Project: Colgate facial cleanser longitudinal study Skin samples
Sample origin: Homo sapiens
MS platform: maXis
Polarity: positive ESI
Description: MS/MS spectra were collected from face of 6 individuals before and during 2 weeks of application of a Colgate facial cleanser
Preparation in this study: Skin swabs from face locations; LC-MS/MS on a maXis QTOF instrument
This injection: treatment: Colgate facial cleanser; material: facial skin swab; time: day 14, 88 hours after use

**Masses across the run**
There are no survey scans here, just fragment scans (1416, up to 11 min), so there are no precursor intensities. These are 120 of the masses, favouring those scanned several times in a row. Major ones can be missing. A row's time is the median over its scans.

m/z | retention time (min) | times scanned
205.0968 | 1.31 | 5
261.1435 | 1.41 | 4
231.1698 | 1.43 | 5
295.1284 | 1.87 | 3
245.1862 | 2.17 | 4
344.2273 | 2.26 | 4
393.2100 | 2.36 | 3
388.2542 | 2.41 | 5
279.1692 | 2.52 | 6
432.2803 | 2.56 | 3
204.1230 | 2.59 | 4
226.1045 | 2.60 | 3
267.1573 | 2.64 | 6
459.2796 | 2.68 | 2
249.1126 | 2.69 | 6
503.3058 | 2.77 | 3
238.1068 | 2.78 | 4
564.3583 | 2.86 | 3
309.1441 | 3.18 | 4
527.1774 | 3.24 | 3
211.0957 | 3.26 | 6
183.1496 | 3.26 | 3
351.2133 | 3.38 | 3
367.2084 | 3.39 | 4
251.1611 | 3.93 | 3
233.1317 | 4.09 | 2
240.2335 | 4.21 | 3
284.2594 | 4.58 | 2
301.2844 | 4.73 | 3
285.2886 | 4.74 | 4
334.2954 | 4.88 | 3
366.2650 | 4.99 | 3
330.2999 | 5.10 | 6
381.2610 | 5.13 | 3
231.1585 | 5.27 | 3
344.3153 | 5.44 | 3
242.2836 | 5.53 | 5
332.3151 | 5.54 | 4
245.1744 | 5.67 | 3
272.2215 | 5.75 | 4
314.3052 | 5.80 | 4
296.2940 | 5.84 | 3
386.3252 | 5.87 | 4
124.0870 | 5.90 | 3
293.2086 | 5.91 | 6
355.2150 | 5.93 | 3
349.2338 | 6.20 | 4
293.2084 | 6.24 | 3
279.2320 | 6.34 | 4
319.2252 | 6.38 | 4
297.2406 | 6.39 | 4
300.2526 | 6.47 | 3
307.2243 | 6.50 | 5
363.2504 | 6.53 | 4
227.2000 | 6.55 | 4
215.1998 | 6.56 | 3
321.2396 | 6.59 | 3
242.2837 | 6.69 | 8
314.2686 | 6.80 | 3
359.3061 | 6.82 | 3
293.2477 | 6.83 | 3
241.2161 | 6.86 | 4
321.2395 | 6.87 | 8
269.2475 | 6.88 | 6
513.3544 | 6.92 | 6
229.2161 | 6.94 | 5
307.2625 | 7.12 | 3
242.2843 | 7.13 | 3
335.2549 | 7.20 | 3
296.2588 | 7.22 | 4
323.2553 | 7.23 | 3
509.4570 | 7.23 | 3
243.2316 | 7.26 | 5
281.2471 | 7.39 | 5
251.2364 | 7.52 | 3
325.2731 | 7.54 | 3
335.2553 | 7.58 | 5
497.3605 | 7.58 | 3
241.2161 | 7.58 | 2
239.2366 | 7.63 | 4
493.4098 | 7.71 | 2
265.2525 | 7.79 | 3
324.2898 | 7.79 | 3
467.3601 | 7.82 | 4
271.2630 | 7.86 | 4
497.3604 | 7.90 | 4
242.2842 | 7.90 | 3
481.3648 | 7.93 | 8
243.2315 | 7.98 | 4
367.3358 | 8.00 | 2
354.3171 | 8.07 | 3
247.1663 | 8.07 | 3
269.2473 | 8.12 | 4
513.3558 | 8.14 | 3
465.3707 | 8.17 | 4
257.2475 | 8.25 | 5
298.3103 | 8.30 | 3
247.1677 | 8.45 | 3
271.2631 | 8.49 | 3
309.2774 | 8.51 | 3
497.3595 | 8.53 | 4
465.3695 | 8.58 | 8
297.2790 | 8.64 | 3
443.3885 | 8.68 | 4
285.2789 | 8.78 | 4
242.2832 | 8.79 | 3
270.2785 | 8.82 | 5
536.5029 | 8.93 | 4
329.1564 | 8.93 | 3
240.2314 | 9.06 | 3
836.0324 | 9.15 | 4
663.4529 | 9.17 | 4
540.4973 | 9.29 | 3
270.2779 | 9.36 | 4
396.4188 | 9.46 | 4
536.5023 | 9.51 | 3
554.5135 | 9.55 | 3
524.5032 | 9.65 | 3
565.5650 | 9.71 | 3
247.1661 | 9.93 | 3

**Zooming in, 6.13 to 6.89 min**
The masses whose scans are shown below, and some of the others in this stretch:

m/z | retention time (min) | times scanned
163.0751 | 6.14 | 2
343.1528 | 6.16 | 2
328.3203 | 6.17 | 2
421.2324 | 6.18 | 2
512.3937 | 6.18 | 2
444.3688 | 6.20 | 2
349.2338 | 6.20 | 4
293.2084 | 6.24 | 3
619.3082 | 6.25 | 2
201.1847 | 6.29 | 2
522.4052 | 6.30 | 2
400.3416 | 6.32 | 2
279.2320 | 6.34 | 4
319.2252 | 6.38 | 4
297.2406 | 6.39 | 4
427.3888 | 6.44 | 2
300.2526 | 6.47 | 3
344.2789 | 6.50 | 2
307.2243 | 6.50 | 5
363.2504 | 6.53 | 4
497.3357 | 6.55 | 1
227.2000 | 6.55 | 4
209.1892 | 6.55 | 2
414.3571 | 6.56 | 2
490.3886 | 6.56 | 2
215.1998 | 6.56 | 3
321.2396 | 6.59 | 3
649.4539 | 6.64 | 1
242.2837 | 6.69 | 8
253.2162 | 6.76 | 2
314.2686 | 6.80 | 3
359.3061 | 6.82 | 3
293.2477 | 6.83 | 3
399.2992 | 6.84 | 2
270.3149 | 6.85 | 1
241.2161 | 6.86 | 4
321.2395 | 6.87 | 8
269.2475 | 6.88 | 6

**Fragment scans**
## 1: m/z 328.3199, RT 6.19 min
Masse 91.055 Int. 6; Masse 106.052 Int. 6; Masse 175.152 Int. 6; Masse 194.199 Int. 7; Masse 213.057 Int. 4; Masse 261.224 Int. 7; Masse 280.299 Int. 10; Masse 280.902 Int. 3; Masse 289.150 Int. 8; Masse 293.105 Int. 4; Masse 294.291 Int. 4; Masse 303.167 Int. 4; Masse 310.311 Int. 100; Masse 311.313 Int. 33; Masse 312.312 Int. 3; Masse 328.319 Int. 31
Composition C20H42NO2+; not identified further.
Possible structures for C20H41NO2 [M+H]+ (probability):
N,N-Dimethylsphingosine, CCCCCCCCCCCCCC=CC(O)C(CO)N(C)C, p=0.17
NAE 18:0, CCCCCCCCCCCCCCCCCC(=O)NCCO, p=0.05
none of these, p=0.78
Peak assignments:
91.055 = C7H7+
280.299 = C19H38N+ loss of CH4O2
310.311 = C20H40NO+ loss of H2O
328.319 = C20H42NO2+ (precursor)

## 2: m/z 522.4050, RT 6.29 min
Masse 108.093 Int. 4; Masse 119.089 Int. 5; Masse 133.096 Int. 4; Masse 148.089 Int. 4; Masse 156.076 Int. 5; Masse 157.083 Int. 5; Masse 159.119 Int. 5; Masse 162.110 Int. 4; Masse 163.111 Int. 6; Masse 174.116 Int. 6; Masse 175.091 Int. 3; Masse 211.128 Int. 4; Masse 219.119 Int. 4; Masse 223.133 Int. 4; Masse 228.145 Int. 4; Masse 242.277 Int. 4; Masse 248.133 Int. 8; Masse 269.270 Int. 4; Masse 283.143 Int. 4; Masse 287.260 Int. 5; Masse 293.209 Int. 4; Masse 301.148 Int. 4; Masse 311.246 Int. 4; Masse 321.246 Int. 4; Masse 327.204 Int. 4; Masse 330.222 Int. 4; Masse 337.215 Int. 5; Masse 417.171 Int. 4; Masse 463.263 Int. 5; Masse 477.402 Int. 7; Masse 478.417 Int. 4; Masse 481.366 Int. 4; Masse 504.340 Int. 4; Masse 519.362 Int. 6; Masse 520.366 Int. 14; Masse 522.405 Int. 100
Losses from the precursor: CO2 to 478.417. By mass alone: 133.096 C5H13N2O2+.

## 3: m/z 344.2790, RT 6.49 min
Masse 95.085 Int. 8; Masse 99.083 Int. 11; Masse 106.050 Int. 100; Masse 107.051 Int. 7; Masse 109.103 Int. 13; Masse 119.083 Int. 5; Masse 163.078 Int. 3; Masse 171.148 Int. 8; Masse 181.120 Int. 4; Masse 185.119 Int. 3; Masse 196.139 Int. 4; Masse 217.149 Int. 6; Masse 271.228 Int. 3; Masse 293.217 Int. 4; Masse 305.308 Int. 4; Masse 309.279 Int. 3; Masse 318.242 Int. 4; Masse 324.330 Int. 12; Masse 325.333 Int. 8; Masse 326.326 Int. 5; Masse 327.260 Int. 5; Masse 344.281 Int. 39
Composition C19H38NO4+; not identified further.
Peak assignments:
95.085 = C7H11+
106.050 = C3H8NO3+
344.281 = C19H38NO4+ (precursor)

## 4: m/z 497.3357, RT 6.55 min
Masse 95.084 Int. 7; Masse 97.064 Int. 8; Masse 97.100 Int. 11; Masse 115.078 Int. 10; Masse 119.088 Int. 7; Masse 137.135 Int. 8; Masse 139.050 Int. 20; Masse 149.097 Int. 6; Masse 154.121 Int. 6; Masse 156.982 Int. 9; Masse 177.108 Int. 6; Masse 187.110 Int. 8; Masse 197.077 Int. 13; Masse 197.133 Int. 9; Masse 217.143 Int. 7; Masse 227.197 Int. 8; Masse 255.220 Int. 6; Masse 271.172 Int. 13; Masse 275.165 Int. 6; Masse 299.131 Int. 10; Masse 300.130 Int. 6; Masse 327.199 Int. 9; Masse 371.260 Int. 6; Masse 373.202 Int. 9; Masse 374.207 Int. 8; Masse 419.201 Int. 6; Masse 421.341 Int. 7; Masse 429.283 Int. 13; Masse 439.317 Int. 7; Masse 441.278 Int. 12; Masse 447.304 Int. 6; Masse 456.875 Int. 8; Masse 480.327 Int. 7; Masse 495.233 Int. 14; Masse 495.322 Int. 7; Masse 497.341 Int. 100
By mass alone: 149.097 C10H13O+.

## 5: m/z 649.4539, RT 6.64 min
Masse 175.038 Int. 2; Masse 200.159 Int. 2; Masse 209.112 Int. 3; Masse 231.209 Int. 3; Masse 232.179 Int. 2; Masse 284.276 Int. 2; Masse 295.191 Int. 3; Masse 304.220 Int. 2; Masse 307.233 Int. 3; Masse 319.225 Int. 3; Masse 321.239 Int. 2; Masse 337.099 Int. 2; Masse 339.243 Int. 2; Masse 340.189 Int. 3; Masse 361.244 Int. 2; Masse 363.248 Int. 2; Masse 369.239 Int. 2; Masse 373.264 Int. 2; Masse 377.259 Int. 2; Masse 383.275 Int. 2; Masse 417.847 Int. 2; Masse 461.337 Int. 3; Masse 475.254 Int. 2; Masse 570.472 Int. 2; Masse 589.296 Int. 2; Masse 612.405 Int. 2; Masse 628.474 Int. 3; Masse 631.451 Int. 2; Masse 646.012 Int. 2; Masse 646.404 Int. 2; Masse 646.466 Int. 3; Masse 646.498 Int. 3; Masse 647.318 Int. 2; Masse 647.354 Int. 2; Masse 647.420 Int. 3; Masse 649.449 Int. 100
Best ion formula, uncertain: C32H66NaO11+. Another ion of the same compound would help confirm this.

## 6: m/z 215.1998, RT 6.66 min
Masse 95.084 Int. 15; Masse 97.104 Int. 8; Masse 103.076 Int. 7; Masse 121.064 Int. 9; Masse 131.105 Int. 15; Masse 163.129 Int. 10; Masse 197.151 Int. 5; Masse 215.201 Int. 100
Ion C13H27O2+, likely [M+H]+ of C13H26O2; structure open.
Peak assignments:
95.084 = C7H11+
103.076 = C5H11O2+
131.105 = C7H15O2+ loss of C6H12
215.201 = C13H27O2+ (precursor)

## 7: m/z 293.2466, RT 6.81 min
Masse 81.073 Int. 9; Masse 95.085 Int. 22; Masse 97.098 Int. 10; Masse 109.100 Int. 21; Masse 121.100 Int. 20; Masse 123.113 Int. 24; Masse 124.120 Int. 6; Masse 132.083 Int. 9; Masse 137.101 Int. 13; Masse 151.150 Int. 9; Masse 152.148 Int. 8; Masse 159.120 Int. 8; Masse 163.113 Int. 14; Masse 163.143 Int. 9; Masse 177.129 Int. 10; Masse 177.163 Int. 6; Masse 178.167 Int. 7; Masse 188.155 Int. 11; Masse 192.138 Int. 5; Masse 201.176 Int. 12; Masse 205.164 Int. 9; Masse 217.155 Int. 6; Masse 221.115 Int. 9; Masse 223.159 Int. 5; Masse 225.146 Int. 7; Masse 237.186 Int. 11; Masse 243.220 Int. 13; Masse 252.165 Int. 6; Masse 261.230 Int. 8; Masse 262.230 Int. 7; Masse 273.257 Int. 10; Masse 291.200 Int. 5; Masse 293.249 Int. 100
Best ion formula, uncertain: C19H33O2+.

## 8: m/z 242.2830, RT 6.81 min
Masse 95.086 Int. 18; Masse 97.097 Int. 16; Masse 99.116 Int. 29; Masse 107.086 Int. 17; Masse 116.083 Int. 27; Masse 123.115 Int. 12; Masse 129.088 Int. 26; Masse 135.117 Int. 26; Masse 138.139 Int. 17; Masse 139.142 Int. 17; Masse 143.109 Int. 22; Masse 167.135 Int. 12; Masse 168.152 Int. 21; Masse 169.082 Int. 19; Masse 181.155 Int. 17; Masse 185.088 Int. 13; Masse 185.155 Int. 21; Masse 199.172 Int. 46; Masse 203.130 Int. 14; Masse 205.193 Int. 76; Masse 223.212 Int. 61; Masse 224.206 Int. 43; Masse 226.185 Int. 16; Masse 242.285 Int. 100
Best ion formula, uncertain: C16H36N+. Much of the strong signal is not assigned to this ion.

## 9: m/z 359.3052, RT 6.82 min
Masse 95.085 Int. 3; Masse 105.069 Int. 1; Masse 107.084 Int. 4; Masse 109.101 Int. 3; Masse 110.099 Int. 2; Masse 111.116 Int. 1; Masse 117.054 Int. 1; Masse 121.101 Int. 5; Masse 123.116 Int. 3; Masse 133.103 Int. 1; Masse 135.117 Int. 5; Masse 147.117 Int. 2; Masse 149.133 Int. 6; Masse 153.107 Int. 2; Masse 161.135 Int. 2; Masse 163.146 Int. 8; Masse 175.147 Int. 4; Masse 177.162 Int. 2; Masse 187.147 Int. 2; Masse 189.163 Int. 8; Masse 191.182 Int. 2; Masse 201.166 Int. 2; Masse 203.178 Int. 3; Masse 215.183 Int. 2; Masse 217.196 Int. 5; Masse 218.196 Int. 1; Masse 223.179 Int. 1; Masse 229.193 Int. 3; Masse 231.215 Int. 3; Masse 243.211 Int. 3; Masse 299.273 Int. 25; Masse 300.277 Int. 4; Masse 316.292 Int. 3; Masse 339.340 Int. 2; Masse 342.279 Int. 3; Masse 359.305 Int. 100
Ion C23H39N2O+, likely [M+H]+ of C23H38N2O; structure open.
Peak assignments:
95.085 = C7H11+
105.069 = C8H9+
107.084 = C8H11+
109.101 = C8H13+
111.116 = C8H15+
121.101 = C9H13+
123.116 = C9H15+
135.117 = C10H15+
147.117 = C11H15+
149.133 = C11H17+
175.147 = C13H19+
177.162 = C13H21+
187.147 = C14H19+
189.163 = C14H21+
203.178 = C15H23+
217.196 = C16H25+
223.179 = C13H23N2O+
229.193 = C17H25+
243.211 = C18H27+
299.273 = C22H35+ loss of CH4N2O
342.279 = C23H36NO+ loss of NH3
359.305 = C23H39N2O+ (precursor)

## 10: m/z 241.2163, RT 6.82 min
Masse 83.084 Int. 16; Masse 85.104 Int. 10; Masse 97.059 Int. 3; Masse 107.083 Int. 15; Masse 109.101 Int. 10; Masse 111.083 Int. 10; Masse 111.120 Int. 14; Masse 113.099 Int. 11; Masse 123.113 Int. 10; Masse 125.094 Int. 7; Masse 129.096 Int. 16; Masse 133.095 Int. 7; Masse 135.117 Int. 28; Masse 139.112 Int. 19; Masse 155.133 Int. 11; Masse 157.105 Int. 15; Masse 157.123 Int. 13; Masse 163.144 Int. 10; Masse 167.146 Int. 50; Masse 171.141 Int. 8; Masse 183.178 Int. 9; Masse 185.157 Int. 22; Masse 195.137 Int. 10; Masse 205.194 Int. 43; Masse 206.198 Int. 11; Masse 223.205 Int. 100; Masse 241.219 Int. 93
Losses from the precursor: H2O to 223.205. By mass alone: 139.112 C9H15O+, 109.101 C8H13+.

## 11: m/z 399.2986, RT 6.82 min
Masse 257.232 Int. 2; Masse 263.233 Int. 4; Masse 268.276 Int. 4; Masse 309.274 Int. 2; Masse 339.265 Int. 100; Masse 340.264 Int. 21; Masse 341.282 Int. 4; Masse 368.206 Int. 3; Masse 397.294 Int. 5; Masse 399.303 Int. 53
Best ion formula, uncertain: C25H39N2O2+. This scan alone may not settle the call.
Peak assignments:
339.265 = C24H35O+ loss of CH4N2O
340.264 = C23H34NO+ loss of C2H5NO
341.282 = C24H37O+ loss of CH2N2O
399.303 = C25H39N2O2+ (precursor)

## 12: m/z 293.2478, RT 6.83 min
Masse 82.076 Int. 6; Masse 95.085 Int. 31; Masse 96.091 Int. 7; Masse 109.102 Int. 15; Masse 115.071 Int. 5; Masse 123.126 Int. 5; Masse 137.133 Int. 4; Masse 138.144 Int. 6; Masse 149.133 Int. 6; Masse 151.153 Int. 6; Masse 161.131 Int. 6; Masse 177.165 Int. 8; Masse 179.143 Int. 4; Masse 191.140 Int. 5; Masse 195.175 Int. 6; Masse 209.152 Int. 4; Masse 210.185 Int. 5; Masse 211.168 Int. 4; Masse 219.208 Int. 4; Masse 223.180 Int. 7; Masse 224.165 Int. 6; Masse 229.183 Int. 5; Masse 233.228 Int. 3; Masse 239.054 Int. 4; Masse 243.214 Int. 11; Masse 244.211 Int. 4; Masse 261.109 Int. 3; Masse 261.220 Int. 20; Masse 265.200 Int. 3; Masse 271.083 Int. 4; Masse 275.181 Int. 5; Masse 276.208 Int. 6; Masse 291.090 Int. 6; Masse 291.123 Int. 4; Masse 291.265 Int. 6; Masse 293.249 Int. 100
Composition C19H33O2+; not identified further.

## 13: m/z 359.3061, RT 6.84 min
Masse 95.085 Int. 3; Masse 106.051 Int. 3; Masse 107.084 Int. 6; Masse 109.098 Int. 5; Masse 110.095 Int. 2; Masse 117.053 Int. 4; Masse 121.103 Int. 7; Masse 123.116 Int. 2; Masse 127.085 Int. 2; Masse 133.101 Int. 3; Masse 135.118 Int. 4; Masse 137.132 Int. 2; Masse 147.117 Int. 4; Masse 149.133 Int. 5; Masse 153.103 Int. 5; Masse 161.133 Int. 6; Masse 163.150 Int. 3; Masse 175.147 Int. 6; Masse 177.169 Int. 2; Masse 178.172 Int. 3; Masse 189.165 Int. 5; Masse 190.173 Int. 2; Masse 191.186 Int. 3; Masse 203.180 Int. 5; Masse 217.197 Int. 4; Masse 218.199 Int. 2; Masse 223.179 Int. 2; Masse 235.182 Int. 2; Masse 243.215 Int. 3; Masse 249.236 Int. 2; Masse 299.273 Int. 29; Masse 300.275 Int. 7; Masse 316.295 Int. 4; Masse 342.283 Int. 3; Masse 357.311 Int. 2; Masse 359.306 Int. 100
Best ion formula, uncertain: C23H39N2O+. This scan alone may not settle the call.
Peak assignments:
95.085 = C7H11+
107.084 = C8H11+
110.095 = C7H12N+
123.116 = C9H15+
127.085 = C6H11N2O+
133.101 = C10H13+
135.118 = C10H15+
137.132 = C10H17+
147.117 = C11H15+
149.133 = C11H17+
153.103 = C8H13N2O+
161.133 = C12H17+
175.147 = C13H19+
203.180 = C15H23+
223.179 = C13H23N2O+
299.273 = C22H35+ loss of CH4N2O
359.306 = C23H39N2O+ (precursor)

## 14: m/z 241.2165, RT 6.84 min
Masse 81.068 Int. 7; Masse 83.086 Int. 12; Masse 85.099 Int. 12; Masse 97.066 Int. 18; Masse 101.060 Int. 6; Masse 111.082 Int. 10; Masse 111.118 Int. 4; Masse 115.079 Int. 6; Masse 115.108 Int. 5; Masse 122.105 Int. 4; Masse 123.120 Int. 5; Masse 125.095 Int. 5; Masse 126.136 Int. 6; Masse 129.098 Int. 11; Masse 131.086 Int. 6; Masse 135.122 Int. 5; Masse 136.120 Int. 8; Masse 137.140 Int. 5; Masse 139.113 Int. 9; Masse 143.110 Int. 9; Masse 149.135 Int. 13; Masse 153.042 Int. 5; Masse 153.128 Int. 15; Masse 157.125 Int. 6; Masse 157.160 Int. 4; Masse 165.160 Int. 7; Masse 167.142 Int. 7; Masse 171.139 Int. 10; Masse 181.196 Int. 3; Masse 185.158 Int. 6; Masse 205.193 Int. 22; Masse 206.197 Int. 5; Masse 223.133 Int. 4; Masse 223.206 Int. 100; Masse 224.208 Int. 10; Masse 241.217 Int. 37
Ion C15H29O2+, likely [M+H]+ of C15H28O2; structure open.
Peak assignments:
83.086 = C6H11+
101.060 = C5H9O2+
125.095 = C8H13O+
139.113 = C9H15O+
153.128 = C10H17O+ loss of C5H12O
167.142 = C11H19O+ loss of C4H10O
171.139 = C10H19O2+ loss of C5H10
205.193 = C15H25+ loss of 2 H2O
223.206 = C15H27O+ loss of H2O
241.217 = C15H29O2+ (precursor)

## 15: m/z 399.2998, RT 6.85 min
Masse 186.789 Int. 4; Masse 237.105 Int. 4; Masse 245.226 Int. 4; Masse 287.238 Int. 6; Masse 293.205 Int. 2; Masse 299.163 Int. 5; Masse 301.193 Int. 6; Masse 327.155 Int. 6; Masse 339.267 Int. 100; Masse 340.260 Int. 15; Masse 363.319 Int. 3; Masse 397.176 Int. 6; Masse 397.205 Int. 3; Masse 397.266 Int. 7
Formula candidates: C25H39N2O2+, score 0.37.

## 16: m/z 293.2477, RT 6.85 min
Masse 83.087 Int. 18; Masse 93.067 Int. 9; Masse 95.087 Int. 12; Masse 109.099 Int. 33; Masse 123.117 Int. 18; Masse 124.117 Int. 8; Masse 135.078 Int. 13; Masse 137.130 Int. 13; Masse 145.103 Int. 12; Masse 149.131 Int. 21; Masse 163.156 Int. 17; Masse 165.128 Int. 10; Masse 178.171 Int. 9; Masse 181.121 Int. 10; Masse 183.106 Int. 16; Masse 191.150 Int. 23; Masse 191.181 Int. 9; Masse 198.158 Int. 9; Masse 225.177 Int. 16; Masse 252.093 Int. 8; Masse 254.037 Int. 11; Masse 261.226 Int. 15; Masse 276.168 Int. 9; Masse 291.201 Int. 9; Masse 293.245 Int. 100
Ion C19H33O2+, likely [M+H]+ of C19H32O2; structure open.

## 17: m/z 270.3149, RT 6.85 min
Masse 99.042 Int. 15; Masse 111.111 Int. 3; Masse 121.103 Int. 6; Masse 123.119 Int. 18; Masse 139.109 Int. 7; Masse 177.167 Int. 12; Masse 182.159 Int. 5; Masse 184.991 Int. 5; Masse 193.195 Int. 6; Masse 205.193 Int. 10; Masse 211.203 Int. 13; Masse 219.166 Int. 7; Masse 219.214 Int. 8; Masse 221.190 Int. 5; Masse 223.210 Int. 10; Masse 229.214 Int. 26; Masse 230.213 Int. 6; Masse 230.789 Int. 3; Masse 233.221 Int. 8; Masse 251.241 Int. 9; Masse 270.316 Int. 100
Best ion formula, uncertain: C18H40N+.

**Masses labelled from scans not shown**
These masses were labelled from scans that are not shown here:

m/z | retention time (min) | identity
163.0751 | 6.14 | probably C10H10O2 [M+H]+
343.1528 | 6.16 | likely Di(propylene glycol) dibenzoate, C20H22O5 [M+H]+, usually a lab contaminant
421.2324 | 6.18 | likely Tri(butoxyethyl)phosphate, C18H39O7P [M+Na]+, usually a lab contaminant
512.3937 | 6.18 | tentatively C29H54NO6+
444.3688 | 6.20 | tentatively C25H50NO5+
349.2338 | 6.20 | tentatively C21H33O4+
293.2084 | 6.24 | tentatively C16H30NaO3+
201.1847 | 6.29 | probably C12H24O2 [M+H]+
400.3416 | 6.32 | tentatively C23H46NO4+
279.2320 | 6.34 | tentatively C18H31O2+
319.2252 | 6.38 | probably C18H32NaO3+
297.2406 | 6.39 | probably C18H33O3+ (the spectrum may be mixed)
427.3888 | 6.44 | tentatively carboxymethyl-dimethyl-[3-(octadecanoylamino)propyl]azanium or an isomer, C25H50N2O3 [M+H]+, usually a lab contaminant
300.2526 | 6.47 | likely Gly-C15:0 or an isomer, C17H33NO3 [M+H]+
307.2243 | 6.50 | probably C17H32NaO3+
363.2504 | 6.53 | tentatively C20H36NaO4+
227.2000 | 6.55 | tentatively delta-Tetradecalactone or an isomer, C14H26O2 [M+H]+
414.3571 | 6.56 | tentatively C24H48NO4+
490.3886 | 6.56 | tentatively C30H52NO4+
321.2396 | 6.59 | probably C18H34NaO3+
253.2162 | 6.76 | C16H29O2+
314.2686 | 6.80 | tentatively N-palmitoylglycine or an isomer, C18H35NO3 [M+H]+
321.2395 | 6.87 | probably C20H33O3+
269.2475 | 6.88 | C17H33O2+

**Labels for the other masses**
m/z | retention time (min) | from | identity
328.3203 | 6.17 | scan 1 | C20H42NO2+
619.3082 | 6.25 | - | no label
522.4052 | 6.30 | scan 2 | no label
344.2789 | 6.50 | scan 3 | C19H38NO4+
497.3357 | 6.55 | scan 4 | no label
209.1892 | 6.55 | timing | probably [M+H-H2O]+ of the molecule that gives 227.2000 (tentatively delta-Tetradecalactone or an isomer)
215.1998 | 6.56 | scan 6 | probably C13H26O2 [M+H]+
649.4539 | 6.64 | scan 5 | tentatively C32H66NaO11+
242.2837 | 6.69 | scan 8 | tentatively C16H36N+ (the spectrum may be mixed)
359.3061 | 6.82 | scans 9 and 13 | probably C23H38N2O [M+H]+
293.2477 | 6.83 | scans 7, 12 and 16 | probably C19H32O2 [M+H]+
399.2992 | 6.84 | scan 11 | tentatively C25H39N2O2+
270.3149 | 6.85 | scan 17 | tentatively C18H40N+
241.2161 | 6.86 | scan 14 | probably C15H28O2 [M+H]+

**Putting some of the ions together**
- At 6.55 min, 2 masses probably come from one molecule, tentatively delta-Tetradecalactone or an isomer (C14H26O2): 227.2000 [M+H]+ and 209.1892 [M+H-H2O]+.